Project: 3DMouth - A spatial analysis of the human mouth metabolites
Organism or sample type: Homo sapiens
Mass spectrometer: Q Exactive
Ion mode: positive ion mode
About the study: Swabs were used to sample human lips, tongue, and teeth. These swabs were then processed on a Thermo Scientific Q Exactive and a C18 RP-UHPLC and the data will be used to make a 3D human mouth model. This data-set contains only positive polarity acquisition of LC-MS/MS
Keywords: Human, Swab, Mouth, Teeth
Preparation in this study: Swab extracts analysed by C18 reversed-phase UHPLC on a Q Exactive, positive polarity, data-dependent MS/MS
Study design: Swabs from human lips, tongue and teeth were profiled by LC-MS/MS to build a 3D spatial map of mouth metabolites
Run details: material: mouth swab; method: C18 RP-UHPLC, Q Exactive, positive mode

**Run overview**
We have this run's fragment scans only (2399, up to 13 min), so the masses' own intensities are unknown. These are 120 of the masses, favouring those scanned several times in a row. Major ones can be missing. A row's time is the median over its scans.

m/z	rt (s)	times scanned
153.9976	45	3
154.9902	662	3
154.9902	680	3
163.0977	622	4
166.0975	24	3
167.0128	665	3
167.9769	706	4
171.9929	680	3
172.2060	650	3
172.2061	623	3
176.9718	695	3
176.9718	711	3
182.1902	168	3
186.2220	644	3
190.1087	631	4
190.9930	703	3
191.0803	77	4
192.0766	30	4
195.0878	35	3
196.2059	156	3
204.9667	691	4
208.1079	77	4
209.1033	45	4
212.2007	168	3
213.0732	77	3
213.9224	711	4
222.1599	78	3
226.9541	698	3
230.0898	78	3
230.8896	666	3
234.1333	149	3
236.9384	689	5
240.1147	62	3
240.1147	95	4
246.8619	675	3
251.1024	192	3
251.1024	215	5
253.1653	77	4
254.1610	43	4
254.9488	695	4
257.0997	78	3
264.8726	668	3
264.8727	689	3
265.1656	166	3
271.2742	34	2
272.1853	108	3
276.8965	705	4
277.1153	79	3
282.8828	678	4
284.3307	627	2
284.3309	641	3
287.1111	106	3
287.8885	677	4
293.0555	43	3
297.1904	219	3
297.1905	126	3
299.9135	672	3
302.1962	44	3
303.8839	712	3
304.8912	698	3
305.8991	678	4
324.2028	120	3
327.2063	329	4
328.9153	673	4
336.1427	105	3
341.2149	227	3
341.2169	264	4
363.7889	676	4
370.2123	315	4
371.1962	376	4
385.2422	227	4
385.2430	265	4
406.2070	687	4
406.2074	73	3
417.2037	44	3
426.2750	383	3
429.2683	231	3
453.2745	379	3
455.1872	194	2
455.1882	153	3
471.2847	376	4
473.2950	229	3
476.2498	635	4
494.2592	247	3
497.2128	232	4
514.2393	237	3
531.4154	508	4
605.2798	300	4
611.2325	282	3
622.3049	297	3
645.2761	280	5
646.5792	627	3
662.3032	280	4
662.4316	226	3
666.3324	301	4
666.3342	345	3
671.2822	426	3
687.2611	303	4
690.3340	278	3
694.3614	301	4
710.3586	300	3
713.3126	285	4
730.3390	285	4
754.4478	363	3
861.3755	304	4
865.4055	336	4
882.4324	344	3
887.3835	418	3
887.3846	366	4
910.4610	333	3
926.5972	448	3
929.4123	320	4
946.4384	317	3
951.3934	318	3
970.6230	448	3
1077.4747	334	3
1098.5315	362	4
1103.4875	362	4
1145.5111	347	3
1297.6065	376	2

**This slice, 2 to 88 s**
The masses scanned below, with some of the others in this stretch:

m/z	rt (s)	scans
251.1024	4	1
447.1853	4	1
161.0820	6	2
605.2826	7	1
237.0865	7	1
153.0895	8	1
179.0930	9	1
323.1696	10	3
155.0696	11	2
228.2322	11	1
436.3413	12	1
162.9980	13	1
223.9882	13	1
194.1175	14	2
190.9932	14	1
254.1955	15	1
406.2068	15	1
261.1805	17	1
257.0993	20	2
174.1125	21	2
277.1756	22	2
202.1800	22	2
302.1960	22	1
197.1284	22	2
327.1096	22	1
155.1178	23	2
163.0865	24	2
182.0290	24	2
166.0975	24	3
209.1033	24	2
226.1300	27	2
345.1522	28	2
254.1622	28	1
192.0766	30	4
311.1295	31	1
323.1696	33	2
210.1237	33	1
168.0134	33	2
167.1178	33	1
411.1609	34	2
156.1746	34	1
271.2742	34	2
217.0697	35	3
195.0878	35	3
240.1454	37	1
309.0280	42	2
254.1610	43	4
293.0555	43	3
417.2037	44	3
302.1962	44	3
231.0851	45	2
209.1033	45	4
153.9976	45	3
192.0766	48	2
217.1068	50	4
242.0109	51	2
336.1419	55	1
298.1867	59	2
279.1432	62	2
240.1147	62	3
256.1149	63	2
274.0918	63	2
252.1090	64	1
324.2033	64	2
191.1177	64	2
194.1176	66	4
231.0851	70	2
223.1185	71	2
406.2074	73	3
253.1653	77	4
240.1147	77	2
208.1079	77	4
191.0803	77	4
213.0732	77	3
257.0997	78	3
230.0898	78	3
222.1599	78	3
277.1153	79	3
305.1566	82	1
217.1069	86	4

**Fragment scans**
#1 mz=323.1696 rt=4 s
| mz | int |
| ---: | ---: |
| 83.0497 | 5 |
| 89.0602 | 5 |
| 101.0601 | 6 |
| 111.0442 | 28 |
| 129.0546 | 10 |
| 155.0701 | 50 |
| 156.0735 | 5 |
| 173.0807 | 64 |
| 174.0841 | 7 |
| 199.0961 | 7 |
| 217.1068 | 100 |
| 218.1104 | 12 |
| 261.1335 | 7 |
The ion is C14H27O8+. Confidence 0.98.
Fragment ions:
- 83.0497 C5H7O+
- 89.0602 C4H9O2+
- 101.0601 C5H9O2+
- 111.0442 C6H7O2+
- 129.0546 C6H9O3+
- 173.0807 C8H13O4+
- 217.1068 C10H17O5+
- 261.1335 C12H21O6+

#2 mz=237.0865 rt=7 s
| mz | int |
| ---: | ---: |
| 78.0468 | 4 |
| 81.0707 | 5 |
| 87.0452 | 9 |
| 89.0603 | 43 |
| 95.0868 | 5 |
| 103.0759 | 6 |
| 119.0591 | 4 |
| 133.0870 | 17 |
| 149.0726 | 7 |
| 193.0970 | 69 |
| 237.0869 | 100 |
Precursor ion composition C11H13N2O4+; no structure assigned.
Fragment ions:
- 81.0707 C6H9+
- 87.0452 C4H7O2+
- 89.0603 C4H9O2+
- 95.0868 C7H11+
- 119.0591 C7H7N2+
- 149.0726 C8H9N2O+
- 193.0970 C10H13N2O2+
- 237.0869 C11H13N2O4+ precursor

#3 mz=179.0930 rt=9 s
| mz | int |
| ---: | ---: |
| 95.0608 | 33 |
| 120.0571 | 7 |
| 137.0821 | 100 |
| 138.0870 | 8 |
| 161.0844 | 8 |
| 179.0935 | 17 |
C8H11N4O+; most likely C8H10N4O as [M+H]+. No structure assigned. Confidence 0.90.
Fragment ions:
- 95.0608 C5H7N2+
- 137.0821 C6H9N4+
- 179.0935 C8H11N4O+ precursor

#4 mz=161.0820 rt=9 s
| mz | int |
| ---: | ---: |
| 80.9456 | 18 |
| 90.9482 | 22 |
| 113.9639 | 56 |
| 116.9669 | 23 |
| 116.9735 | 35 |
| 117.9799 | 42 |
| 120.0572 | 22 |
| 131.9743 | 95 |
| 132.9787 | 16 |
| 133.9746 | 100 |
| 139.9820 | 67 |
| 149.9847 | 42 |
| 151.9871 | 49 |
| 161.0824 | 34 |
Reads as inorganic or metal-containing ion. Confidence 0.80.

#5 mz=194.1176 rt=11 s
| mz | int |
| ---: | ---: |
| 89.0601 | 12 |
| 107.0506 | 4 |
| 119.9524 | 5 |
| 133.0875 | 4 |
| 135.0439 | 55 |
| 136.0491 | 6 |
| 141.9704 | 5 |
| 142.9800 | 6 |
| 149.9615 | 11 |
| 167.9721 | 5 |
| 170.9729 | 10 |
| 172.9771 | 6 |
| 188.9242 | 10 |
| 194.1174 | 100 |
The ion is C11H16NO2+. This scan alone may not settle the call. Confidence 0.95.
Fragment ions:
- 107.0506 C7H7O+
- 135.0439 C8H7O2+
- 194.1174 C11H16NO2+ precursor

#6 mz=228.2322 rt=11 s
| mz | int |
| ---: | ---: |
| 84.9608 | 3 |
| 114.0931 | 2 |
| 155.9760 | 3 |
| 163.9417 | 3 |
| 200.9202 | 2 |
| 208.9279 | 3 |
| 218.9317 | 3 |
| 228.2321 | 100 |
Tentative composition C14H30NO+. This scan alone may not settle the call.

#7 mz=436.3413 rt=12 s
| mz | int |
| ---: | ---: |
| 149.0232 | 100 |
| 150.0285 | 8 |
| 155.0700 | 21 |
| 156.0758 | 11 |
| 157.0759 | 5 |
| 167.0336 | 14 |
C26H46NO4+; most likely C26H42O4 as [M+NH4]+. No structure assigned. This scan alone may not settle the call. Confidence 0.78.
Fragment ions:
- 149.0232 C8H5O3+
- 167.0336 C8H7O4+
Ranked candidates for C26H42O4 [M+NH4]+:
- 0.07 Dinonyl phthalate, CCCCCCCCCOC(=O)c1ccccc1C(=O)OCCCCCCCCC
- 0.03 dinonan-2-yl benzene-1,3-dicarboxylate, CCCCCCCC(C)OC(=O)c1cccc(C(=O)OC(C)CCCCCCC)c1
- 0.90 something else

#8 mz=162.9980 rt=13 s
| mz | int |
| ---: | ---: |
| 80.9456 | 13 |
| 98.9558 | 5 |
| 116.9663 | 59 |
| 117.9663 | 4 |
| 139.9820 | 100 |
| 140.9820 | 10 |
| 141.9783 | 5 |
Reads as inorganic or metal-containing ion. Confidence 0.80.

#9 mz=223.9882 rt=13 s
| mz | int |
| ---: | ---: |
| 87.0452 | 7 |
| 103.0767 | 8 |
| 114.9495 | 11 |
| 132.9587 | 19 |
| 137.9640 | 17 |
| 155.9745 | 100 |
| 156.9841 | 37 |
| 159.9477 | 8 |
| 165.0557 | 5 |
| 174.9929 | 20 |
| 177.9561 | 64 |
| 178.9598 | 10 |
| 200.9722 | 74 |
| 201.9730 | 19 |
Reads as inorganic or metal-containing ion. Confidence 0.80.

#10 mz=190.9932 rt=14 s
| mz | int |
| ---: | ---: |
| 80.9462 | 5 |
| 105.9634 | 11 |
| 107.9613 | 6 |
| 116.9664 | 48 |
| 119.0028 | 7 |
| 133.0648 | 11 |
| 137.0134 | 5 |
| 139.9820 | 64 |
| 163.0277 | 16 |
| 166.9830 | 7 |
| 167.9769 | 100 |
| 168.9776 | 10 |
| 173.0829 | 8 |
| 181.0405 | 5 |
Reads as inorganic or metal-containing ion. Confidence 0.80.

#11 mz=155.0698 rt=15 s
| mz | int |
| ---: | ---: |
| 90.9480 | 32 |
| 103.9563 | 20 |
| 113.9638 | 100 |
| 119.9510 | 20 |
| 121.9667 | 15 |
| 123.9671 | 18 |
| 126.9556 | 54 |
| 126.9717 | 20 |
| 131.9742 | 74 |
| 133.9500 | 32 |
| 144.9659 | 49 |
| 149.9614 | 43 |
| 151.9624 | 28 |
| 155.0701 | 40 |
The ion is C8H11O3+. May be an in-source fragment. Much of the strong signal is not assigned to this ion.

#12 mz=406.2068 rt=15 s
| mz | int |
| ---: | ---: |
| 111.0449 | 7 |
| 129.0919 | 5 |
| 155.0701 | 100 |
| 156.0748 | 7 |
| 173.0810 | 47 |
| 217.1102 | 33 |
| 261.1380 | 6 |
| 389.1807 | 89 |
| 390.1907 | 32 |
The ion is C18H32NO9+. Confidence 0.99.
Fragment ions:
- 111.0449 C6H7O2+
- 129.0919 C7H13O2+
- 173.0810 C8H13O4+
- 389.1807 C18H29O9+

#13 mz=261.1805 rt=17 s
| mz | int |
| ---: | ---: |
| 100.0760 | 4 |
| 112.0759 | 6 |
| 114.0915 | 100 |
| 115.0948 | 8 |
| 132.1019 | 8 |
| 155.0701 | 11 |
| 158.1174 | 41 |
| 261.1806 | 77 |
C12H25N2O4+; most likely C12H24N2O4 as [M+H]+. No structure assigned. Confidence 0.97.
Fragment ions:
- 100.0760 C5H10NO+
- 112.0759 C6H10NO+
- 114.0915 C6H12NO+
- 132.1019 C6H14NO2+
- 158.1174 C8H16NO2+
- 261.1806 C12H25N2O4+ precursor
Ranked candidates for C12H24N2O4 [M+H]+:
- 0.12 [O-][N+]1(CCOCCN2CCOCC2)CCOCC1 (in silico)
- 0.88 something else

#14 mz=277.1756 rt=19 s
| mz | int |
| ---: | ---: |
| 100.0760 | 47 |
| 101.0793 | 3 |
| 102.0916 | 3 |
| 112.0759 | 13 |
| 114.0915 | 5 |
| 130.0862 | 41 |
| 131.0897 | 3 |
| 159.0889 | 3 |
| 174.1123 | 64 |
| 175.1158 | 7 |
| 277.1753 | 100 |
C12H25N2O5+; most likely C12H24N2O5 as [M+H]+. No structure assigned. Confidence 0.92. Likely class: Oxazinanes.
Fragment ions:
- 100.0760 C5H10NO+
- 102.0916 C5H12NO+
- 112.0759 C6H10NO+
- 114.0915 C6H12NO+
- 130.0862 C6H12NO2+
- 174.1123 C8H16NO3+
- 277.1753 C12H25N2O5+ precursor
Ranked candidates for C12H24N2O5 [M+H]+:
- 0.15 [O-][N+]1(CCOCC[N+]2([O-])CCOCC2)CCOCC1 (in silico)
- 0.04 4-[2-(2-morpholin-4-yloxyethoxy)ethoxy]morpholine, C(CON1CCOCC1)OCCON1CCOCC1
- 0.81 something else

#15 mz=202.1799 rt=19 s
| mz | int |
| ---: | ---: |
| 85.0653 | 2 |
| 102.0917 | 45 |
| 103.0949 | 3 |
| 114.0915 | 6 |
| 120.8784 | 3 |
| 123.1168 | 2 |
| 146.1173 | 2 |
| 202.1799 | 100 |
Level 2: 4-Hydroxy-1-(2-hydroxyethyl)-2,2,6,6-tetramethylpiperidine | C11H23NO2 | [M+H]+ | CC1(C)CC(O)CC(C)(C)N1CCO.
Fragment ions:
- 85.0653 C5H9O+
- 102.0917 C5H12NO+
- 123.1168 C9H15+
- 146.1173 C7H16NO2+
- 202.1799 C11H24NO2+ precursor

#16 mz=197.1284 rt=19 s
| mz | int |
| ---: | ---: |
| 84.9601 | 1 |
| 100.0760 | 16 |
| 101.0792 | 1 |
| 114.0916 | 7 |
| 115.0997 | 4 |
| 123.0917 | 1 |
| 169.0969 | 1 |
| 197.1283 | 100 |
The ion is C10H17N2O2+. Confidence 0.91.
Fragment ions:
- 100.0760 C5H10NO+
- 114.0916 C6H12NO+
- 123.0917 C7H11N2+
- 169.0969 C8H13N2O2+
- 197.1283 C10H17N2O2+ precursor

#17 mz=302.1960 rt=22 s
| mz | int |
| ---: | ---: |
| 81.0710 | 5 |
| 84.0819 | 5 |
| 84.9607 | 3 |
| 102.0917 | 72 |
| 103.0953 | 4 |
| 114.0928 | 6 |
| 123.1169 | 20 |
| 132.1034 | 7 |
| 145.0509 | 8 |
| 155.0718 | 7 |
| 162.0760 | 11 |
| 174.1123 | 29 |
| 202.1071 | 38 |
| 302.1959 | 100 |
C15H28NO5+; most likely C15H27NO5 as [M+H]+. No structure assigned. Confidence 0.95.
Fragment ions:
- 81.0710 C6H9+
- 84.0819 C5H10N+
- 102.0917 C5H12NO+
- 114.0928 C6H12NO+
- 123.1169 C9H15+
- 132.1034 C6H14NO2+
- 145.0509 C6H9O4+
- 162.0760 C6H12NO4+
- 174.1123 C8H16NO3+
- 202.1071 C9H16NO4+
- 302.1959 C15H28NO5+ precursor

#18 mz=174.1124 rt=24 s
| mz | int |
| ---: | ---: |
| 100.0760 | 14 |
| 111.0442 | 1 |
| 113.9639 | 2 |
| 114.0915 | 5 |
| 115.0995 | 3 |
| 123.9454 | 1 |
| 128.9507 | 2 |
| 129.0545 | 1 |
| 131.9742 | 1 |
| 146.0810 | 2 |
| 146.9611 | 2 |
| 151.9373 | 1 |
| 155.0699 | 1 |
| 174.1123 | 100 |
The ion is C8H16NO3+. Confidence 0.99.
Fragment ions:
- 100.0760 C5H10NO+
- 111.0442 C6H7O2+
- 114.0915 C6H12NO+
- 129.0545 C6H9O3+
- 146.0810 C6H12NO3+
- 174.1123 C8H16NO3+ precursor

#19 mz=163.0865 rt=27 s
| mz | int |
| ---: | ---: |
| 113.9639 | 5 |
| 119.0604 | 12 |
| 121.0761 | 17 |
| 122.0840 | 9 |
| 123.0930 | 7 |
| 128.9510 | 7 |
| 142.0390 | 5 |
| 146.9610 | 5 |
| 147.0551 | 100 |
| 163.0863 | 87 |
The ion is C9H11N2O+. Confidence 0.99.
Fragment ions:
- 119.0604 C7H7N2+
- 121.0761 C7H9N2+
- 147.0551 C8H7N2O+
- 163.0863 C9H11N2O+ precursor

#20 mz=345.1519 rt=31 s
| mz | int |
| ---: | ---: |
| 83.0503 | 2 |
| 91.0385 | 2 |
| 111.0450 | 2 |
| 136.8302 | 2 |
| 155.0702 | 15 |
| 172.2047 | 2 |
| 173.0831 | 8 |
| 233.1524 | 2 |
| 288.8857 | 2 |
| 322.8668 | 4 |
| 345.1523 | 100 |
The ion is C14H26NaO8+. This ion alone may not settle the call. Confidence 0.97.
Fragment ions:
- 83.0503 C5H7O+
- 91.0385 C3H7O3+
- 111.0450 C6H7O2+
- 233.1524 C13H22NaO2+
- 345.1523 C14H26NaO8+ precursor

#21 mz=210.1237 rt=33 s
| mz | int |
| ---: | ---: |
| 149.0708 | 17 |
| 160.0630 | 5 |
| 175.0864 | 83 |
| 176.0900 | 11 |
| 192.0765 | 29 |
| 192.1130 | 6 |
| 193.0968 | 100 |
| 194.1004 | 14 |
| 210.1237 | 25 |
C10H16N3O2+; most likely C10H15N3O2 as [M+H]+. No structure assigned. Confidence 0.98.
Fragment ions:
- 149.0708 C8H9N2O+
- 175.0864 C10H11N2O+
- 192.1130 C10H14N3O+
- 193.0968 C10H13N2O2+
- 210.1237 C10H16N3O2+ precursor

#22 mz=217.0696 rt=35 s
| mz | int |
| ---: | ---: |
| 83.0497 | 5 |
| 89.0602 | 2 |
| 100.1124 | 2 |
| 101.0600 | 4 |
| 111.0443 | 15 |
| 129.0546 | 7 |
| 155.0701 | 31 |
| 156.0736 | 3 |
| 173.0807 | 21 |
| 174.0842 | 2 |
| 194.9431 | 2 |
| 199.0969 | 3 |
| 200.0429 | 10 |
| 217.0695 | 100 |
The ion is C8H10N4NaO2+. This ion alone may not settle the call. Confidence 0.98.
Fragment ions:
- 83.0497 C5H7O+
- 101.0600 C5H9O2+
- 111.0443 C6H7O2+
- 173.0807 C7H10N4Na+
- 200.0429 C8H7N3NaO2+
- 217.0695 C8H10N4NaO2+ precursor

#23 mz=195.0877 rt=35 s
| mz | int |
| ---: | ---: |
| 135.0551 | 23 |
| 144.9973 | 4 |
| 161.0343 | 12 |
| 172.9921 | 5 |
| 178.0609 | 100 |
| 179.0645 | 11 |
The ion is C8H11N4O2+. Confidence 1.00.
Fragment ions:
- 135.0551 C7H7N2O+
- 178.0609 C8H8N3O2+
Ranked candidates for C8H10N4O2 [M+H]+:
- 0.38 [3-(carbamoylamino)phenyl]urea, NC(=O)Nc1cccc(NC(N)=O)c1
- 0.04 3-(2-carbamoylhydrazinyl)benzamide, NC(=O)NNc1cccc(C(N)=O)c1
- 0.58 something else

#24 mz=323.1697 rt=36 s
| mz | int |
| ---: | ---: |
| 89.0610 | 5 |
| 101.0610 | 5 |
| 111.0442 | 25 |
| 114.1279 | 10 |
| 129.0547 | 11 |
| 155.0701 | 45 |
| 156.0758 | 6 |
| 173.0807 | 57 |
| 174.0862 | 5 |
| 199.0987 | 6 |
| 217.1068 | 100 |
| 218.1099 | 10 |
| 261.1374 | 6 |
The ion is C14H27O8+. Confidence 0.98. Likely class: Fatty Acyls.
Fragment ions:
- 89.0610 C4H9O2+
- 101.0610 C5H9O2+
- 111.0442 C6H7O2+
- 129.0547 C6H9O3+
- 173.0807 C8H13O4+
- 217.1068 C10H17O5+

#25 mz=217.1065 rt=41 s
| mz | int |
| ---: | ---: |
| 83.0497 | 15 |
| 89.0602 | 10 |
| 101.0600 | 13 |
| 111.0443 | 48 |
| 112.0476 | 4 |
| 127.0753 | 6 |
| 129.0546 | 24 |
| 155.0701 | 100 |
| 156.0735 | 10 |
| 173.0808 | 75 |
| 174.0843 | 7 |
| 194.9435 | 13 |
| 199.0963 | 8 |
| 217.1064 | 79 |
The ion is C10H17O5+. Confidence 0.99.
Fragment ions:
- 83.0497 C5H7O+
- 89.0602 C4H9O2+
- 101.0600 C5H9O2+
- 111.0443 C6H7O2+
- 127.0753 C7H11O2+
- 129.0546 C6H9O3+
- 173.0808 C8H13O4+
- 199.0963 C10H15O4+
- 217.1064 C10H17O5+ precursor

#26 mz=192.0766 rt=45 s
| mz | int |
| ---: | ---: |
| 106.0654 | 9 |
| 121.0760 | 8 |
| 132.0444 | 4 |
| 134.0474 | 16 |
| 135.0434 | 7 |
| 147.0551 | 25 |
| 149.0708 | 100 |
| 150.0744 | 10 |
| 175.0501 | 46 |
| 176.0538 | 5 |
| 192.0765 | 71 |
The ion is C9H10N3O2+. Confidence 1.00.
Fragment ions:
- 106.0654 C7H8N+
- 121.0760 C7H9N2+
- 132.0444 C8H6NO+
- 135.0434 C8H7O2+
- 147.0551 C8H7N2O+
- 149.0708 C8H9N2O+
- 175.0501 C9H7N2O2+
- 192.0765 C9H10N3O2+ precursor

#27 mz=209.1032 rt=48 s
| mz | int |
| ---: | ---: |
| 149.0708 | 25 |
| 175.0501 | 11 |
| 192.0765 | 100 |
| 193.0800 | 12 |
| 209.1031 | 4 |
The ion is C9H13N4O2+. Confidence 1.00.
Fragment ions:
- 149.0708 C8H9N2O+
- 192.0765 C9H10N3O2+
- 209.1031 C9H13N4O2+ precursor

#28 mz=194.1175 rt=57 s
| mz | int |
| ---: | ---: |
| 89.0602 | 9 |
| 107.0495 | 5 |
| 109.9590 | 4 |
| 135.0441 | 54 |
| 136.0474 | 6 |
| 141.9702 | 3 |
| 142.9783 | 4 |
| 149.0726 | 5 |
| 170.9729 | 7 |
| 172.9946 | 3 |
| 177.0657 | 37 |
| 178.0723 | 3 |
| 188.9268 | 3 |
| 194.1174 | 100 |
The ion is C11H16NO2+. Confidence 0.98.
Fragment ions:
- 107.0495 C7H7O+
- 135.0441 C8H7O2+
- 194.1174 C11H16NO2+ precursor

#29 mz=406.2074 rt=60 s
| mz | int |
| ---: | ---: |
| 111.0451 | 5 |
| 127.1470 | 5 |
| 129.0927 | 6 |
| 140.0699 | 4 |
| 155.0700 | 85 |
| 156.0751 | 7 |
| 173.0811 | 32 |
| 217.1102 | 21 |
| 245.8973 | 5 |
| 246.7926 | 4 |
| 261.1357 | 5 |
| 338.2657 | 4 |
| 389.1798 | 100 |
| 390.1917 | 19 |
The ion is C18H32NO9+. Confidence 0.99.
Fragment ions:
- 111.0451 C6H7O2+
- 127.1470 C9H19+
- 129.0927 C7H13O2+
- 173.0811 C8H13O4+
- 261.1357 C12H21O6+
- 389.1798 C18H29O9+

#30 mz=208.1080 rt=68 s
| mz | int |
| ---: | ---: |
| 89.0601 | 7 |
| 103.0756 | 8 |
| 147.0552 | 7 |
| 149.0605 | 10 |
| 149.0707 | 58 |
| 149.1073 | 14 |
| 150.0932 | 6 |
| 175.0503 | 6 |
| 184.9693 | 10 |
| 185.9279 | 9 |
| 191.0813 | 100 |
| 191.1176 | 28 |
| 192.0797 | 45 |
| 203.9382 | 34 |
The ion is C10H14N3O2+. Confidence 0.96.
Fragment ions:
- 103.0756 C5H11O2+
- 147.0552 C8H7N2O+
- 149.0605 C9H9O2+
- 149.0707 C8H9N2O+
- 149.1073 C9H13N2+
- 191.0813 C10H11N2O2+

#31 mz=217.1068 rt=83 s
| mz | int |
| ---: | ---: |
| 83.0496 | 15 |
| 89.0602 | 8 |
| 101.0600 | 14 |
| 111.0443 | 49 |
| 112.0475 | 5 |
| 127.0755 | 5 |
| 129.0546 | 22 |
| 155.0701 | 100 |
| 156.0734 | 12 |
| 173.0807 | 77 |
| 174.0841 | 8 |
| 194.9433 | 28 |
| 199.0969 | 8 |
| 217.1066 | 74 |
The ion is C10H17O5+. Confidence 0.99.
Fragment ions:
- 83.0496 C5H7O+
- 89.0602 C4H9O2+
- 101.0600 C5H9O2+
- 111.0443 C6H7O2+
- 127.0755 C7H11O2+
- 129.0546 C6H9O3+
- 173.0807 C8H13O4+
- 199.0969 C10H15O4+
- 217.1066 C10H17O5+ precursor

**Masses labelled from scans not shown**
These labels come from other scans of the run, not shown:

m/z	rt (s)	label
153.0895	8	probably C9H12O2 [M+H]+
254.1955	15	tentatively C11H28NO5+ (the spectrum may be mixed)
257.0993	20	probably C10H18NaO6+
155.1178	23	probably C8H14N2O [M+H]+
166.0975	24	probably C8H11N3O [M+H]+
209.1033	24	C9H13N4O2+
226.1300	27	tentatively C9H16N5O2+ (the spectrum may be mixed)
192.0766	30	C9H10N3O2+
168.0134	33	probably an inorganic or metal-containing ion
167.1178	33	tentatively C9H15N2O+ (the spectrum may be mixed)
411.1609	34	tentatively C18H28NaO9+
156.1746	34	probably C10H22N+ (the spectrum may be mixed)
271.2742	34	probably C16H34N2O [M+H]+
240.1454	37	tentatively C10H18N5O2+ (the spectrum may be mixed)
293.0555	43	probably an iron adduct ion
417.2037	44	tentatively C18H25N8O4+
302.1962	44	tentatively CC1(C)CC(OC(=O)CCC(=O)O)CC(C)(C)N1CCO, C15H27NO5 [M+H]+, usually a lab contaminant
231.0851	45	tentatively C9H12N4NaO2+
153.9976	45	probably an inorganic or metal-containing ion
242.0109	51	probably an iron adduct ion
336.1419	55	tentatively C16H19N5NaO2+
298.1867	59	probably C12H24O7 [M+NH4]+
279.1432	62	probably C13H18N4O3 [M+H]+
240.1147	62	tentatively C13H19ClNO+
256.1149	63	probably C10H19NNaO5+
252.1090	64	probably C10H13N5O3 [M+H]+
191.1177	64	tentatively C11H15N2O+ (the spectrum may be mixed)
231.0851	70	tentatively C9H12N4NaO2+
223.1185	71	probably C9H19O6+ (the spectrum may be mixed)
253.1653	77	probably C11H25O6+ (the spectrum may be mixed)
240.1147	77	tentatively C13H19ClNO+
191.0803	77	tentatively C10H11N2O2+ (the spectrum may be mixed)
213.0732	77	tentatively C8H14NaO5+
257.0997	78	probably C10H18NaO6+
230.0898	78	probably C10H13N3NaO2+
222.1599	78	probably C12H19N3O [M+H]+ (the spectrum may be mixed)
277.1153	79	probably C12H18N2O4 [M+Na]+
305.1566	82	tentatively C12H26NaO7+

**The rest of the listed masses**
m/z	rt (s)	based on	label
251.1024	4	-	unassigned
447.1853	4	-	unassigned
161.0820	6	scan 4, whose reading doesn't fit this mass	unassigned
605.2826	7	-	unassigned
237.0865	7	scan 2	C11H13N2O4+
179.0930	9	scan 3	probably C8H10N4O [M+H]+
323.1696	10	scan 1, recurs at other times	C14H27O8+ (perhaps background, or a peak's tail)
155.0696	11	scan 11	probably C8H11O3+ (the spectrum may be mixed)
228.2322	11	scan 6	tentatively C14H30NO+
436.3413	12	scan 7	probably C26H42O4 [M+NH4]+
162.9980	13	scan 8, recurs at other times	probably an inorganic or metal-containing ion (perhaps background, or a peak's tail)
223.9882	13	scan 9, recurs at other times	probably an inorganic or metal-containing ion (perhaps background, or a peak's tail)
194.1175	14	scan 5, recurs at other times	probably C11H16NO2+ (perhaps background, or a peak's tail)
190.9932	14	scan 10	probably an inorganic or metal-containing ion
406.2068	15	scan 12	C18H32NO9+
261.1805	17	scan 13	probably C12H24N2O4 [M+H]+
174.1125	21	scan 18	C8H16NO3+
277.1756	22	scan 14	probably C12H24N2O5 [M+H]+
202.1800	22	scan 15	putatively 4-Hydroxy-1-(2-hydroxyethyl)-2,2,6,6-tetramethylpiperidine, C11H23NO2 [M+H]+, usually a lab contaminant
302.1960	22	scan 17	probably C15H27NO5 [M+H]+
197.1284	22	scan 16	C10H17N2O2+
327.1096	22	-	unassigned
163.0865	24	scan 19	C9H11N2O+
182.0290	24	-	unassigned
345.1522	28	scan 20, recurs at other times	probably C14H26NaO8+ (perhaps background, or a peak's tail)
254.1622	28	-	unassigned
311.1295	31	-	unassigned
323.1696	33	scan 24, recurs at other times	C14H27O8+ (perhaps background, or a peak's tail)
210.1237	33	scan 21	probably C10H15N3O2 [M+H]+
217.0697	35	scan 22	probably C8H10N4NaO2+
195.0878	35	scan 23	C8H11N4O2+
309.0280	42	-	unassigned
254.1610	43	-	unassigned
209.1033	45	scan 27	C9H13N4O2+
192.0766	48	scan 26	C9H10N3O2+
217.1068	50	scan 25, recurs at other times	C10H17O5+ (perhaps background, or a peak's tail)
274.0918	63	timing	probably [M+Na]+ of the molecule that gives 252.1090 (C10H13N5O3)
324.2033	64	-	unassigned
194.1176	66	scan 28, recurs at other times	C11H16NO2+ (perhaps background, or a peak's tail)
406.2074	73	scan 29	C18H32NO9+
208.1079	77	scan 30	C10H14N3O2+
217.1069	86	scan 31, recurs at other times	C10H17O5+ (perhaps background, or a peak's tail)

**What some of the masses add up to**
- At 64 s, 2 masses probably come from one molecule, C10H13N5O3: 252.1090 [M+H]+ and 274.0918 [M+Na]+.